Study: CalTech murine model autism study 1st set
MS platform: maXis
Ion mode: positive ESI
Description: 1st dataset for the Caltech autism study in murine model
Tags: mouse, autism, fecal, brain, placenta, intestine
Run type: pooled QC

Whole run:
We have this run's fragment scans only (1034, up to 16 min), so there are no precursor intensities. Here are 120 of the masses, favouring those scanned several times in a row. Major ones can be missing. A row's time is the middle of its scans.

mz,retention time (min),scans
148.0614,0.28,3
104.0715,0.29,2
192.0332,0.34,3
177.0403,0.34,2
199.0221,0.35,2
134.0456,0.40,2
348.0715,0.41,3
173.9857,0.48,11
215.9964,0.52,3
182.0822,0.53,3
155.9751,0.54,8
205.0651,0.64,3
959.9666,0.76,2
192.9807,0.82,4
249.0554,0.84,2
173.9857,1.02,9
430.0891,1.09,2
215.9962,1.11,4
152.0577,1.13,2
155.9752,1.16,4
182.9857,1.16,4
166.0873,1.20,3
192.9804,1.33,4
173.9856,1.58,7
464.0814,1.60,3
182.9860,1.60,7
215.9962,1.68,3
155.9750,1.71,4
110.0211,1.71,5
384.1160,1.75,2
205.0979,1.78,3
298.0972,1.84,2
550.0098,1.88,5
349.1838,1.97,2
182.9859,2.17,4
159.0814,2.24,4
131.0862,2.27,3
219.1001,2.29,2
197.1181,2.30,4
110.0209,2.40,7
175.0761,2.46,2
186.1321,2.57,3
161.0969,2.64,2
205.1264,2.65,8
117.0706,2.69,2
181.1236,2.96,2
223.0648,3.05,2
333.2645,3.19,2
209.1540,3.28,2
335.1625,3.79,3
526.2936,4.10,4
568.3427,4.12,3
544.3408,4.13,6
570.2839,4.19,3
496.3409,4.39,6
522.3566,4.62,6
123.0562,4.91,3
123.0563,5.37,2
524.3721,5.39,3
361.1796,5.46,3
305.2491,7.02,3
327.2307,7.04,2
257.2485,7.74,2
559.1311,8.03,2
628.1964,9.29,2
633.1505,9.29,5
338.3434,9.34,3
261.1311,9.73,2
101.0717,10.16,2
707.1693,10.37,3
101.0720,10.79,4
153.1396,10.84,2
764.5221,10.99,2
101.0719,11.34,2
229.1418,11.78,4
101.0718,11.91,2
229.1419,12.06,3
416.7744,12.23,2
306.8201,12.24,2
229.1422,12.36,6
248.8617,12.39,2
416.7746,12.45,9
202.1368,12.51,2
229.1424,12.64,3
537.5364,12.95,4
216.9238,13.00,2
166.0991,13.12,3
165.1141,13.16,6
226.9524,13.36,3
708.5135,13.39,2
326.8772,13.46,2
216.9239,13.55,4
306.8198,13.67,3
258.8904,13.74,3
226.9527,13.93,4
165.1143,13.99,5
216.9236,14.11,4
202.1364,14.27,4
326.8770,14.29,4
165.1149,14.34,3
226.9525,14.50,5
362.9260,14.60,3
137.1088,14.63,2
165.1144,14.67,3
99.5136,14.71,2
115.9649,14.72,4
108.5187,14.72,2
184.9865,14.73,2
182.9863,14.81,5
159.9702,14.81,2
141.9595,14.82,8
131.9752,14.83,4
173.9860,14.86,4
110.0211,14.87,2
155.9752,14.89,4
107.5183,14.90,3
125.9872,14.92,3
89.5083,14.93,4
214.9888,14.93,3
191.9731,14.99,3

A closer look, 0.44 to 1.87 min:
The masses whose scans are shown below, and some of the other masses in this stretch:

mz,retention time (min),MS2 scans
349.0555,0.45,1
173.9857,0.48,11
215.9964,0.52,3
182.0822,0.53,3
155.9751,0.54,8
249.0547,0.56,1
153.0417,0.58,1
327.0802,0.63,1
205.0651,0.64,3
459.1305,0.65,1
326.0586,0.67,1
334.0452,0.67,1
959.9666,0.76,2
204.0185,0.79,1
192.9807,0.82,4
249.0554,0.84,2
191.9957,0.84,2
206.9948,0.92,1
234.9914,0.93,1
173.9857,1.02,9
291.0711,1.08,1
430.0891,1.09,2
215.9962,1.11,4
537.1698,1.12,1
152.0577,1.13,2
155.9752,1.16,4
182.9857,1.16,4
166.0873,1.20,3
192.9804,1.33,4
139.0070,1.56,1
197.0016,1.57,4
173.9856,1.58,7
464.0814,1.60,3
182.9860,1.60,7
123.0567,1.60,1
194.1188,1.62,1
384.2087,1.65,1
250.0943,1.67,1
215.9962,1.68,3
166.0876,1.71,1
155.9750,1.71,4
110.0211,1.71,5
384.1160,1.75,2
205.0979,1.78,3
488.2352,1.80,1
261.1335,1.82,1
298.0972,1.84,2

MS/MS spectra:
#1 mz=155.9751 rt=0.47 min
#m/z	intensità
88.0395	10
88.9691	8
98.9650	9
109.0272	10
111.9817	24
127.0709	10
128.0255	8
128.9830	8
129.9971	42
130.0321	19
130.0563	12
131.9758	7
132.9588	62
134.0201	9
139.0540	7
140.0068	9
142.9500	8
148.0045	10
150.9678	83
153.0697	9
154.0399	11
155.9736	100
Likely inorganic or metal-containing ion. Confidence 0.80.

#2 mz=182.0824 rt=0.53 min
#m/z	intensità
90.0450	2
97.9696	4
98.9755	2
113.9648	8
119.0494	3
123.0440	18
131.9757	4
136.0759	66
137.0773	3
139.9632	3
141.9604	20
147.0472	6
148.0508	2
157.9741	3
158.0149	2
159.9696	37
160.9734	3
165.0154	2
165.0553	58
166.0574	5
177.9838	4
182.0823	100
Neutral losses: NH3 to 165.0553, CH2O2 to 136.0759.

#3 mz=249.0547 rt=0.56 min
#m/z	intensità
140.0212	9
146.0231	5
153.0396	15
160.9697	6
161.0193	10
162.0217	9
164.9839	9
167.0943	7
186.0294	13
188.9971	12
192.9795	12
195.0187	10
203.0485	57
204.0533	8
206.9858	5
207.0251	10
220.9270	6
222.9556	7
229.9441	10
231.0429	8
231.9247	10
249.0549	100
Neutral losses: H2O to 231.0429, CH2O2 to 203.0485.

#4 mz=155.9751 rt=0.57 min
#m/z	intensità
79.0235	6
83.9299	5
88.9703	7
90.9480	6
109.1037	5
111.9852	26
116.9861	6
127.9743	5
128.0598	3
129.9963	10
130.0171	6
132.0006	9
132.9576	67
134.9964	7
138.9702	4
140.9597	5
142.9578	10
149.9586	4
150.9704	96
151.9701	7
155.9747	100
Likely inorganic or metal-containing ion. Confidence 0.80.

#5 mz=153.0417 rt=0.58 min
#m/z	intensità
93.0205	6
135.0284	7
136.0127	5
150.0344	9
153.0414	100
Ion formula probably C5H5N4O2+. This scan alone may not settle the call.

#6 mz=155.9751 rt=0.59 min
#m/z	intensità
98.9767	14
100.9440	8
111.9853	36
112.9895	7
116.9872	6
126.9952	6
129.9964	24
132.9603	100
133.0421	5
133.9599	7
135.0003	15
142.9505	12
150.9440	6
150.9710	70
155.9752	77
Likely inorganic or metal-containing ion. Confidence 0.80.

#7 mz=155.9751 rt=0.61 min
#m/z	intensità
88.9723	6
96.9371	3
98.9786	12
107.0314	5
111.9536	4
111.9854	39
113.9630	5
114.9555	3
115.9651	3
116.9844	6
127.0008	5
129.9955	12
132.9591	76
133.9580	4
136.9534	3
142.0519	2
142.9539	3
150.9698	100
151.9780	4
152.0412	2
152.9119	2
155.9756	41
Likely inorganic or metal-containing ion. Confidence 0.80.

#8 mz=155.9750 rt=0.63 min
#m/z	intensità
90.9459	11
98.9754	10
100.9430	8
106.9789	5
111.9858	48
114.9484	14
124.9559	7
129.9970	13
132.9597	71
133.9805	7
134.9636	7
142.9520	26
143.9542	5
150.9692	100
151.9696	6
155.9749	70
Likely inorganic or metal-containing ion. Confidence 0.80.

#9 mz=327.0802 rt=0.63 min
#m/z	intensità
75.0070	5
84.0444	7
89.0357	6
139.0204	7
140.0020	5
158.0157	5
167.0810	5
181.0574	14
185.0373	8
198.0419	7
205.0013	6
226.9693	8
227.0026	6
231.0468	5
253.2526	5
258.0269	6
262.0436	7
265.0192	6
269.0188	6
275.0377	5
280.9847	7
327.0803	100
Composition C11H16N2NaO8+; not identified further. Another ion of the same compound would help confirm this.

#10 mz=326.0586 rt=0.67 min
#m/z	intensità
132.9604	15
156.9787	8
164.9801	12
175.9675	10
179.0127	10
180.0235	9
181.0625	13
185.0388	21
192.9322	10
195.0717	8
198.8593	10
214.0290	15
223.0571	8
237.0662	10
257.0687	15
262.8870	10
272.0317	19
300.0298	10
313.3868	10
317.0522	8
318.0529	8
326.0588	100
Neutral losses: C2H8NO4P to 185.0388.

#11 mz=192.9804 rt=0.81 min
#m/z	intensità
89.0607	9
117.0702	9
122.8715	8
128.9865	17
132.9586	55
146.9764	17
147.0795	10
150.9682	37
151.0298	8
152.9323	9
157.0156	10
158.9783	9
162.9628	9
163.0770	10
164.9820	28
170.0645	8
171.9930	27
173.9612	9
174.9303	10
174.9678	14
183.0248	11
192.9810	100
Neutral losses: C2H4O2 to 132.9586.

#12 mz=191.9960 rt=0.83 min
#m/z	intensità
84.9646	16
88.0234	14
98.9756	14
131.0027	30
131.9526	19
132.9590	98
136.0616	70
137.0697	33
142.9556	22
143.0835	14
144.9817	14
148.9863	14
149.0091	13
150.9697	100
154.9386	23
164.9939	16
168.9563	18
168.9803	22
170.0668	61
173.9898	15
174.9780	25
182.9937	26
Ion formula probably C5H6NO5S+. Another ion of the same compound would help confirm this. Some main peaks are unassigned, so the spectrum may be mixed.

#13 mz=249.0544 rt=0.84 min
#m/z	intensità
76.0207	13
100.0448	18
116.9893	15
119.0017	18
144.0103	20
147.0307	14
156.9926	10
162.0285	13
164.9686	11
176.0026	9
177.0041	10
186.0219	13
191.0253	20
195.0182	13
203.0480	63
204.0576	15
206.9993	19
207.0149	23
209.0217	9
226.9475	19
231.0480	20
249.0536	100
Ion formula probably C8H13N2O5S+. This scan alone may not settle the call.

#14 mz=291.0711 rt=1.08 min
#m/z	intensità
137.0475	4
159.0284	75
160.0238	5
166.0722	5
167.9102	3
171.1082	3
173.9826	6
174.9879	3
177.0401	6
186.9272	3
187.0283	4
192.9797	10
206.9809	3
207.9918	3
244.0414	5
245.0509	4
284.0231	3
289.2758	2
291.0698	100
Tentatively Inosine, O=c1nc[nH]c2c1ncn2C1OC(CO)C(O)C1O (C10H12N4O5, [M+Na]+). Confidence 0.67. Likely class: Purine nucleosides. This scan alone may not settle the call.
Structure candidates for C10H12N4O5 [M+Na]+, most likely first: Inosine, O=c1nc[nH]c2c1ncn2C1OC(CO)C(O)C1O 0.67; Allopurinol riboside, OCC1OC(n2ncc3c(O)ncnc32)C(O)C1O 0.03; not listed 0.30

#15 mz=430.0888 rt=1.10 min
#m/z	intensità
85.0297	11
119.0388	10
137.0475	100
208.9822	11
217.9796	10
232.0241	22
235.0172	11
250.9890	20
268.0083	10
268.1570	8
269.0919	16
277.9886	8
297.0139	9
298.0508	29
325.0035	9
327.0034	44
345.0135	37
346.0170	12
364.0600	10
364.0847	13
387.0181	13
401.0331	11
Tentative formulas, best first: C20H20N3O4S2+, score 0.19.

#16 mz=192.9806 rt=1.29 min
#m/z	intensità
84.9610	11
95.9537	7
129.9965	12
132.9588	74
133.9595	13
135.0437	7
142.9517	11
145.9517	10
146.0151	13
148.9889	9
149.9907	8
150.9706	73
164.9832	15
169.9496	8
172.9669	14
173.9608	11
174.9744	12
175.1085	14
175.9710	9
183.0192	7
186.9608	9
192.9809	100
Neutral losses: C2H2O to 150.9706, C2H4O2 to 132.9588.

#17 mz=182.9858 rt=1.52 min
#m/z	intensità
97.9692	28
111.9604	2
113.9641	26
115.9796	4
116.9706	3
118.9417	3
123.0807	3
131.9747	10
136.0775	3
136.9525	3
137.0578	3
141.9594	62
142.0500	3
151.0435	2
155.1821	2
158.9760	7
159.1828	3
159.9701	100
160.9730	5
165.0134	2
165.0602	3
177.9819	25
Likely inorganic or metal-containing ion. Confidence 0.80.

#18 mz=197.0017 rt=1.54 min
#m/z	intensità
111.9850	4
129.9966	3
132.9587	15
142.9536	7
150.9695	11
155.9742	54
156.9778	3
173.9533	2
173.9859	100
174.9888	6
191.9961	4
Likely inorganic or metal-containing ion. Confidence 0.80.

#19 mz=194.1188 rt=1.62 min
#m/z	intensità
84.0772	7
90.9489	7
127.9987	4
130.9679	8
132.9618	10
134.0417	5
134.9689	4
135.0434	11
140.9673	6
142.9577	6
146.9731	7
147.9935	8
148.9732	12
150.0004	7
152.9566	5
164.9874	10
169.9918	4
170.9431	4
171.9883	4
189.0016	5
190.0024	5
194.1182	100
Ion formula probably C11H16NO2+. This scan alone may not settle the call.

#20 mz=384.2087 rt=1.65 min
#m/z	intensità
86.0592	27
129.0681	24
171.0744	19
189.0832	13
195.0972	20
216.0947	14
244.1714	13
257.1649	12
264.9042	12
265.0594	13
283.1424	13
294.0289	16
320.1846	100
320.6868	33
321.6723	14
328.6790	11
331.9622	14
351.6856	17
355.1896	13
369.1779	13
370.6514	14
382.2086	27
Not annotated.

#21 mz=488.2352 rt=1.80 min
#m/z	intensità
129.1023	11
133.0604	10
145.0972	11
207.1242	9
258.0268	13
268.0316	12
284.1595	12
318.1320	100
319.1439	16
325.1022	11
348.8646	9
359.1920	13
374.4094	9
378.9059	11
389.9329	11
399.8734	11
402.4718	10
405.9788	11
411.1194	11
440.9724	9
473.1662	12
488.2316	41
Ion formula probably C24H34N5O4S+. This scan alone may not settle the call. Confidence 0.55.
Structure candidates for C24H33N5O4S [M+H]+, most likely first: Cc1ncsc1-c1ccc(CNC(=O)C2CC(O)CN2C(=O)C(NC(=O)CN)C(C)(C)C)cc1 0.32; not listed 0.68

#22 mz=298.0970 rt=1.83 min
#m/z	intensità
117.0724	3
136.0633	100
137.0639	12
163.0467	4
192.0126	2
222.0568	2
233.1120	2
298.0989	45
Tentatively 5'-methylthioadenosine, CSCC1OC(n2cnc3c(N)ncnc32)C(O)C1O or a related isomer (C11H15N5O3S, [M+H]+). Confidence 0.62.
Structure candidates for C11H15N5O3S [M+H]+, most likely first: 5'-methylthioadenosine, CSCC1OC(n2cnc3c(N)ncnc32)C(O)C1O 0.35; not listed 0.65

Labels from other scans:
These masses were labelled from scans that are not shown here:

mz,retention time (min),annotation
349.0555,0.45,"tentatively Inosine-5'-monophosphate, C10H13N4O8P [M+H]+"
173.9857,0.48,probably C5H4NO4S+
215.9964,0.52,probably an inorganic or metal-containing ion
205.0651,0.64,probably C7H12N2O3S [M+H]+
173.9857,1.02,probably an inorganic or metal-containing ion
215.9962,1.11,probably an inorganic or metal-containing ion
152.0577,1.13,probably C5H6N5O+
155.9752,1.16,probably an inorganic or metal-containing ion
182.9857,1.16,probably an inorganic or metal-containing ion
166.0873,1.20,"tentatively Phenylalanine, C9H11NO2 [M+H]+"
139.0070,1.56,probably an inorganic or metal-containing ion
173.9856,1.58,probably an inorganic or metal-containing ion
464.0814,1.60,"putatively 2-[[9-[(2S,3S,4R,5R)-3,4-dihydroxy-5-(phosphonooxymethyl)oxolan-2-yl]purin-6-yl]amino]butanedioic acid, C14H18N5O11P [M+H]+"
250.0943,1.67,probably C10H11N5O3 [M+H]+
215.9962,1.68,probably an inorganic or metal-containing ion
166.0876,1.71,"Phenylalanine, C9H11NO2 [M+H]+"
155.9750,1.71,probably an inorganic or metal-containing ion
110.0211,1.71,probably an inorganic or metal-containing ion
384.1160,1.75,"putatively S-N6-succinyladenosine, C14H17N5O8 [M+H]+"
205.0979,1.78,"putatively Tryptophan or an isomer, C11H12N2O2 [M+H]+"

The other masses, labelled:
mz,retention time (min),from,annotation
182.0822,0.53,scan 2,not assigned
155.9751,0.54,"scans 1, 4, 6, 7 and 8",probably an inorganic or metal-containing ion
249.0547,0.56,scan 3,not assigned
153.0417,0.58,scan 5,tentatively C5H5N4O2+
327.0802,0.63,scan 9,probably C11H16N2NaO8+
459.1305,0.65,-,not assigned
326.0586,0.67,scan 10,not assigned
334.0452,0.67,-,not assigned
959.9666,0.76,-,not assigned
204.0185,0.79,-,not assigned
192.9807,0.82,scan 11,not assigned
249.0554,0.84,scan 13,tentatively C8H13N2O5S+
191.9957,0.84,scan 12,tentatively C5H6NO5S+ (the spectrum may be mixed)
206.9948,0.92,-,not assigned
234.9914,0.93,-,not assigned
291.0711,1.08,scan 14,"tentatively Inosine, C10H12N4O5 [M+Na]+"
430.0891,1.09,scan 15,not assigned
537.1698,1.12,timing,probably [2M+H]+ of the molecule that gives 291.0711 (tentatively Inosine)
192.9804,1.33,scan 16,not assigned
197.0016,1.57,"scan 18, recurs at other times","probably an inorganic or metal-containing ion (perhaps background, or a peak's tail)"
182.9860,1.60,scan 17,probably an inorganic or metal-containing ion
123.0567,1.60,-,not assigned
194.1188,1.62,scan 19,tentatively C11H16NO2+
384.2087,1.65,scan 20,not assigned
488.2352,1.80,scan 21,tentatively C24H34N5O4S+
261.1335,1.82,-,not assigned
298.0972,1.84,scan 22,"tentatively 5'-methylthioadenosine or an isomer, C11H15N5O3S [M+H]+"

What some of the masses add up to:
- At 1.08 min, 2 masses probably come from one molecule, tentatively Inosine (C10H12N4O5): 291.0711 [M+Na]+ and 537.1698 [2M+H]+.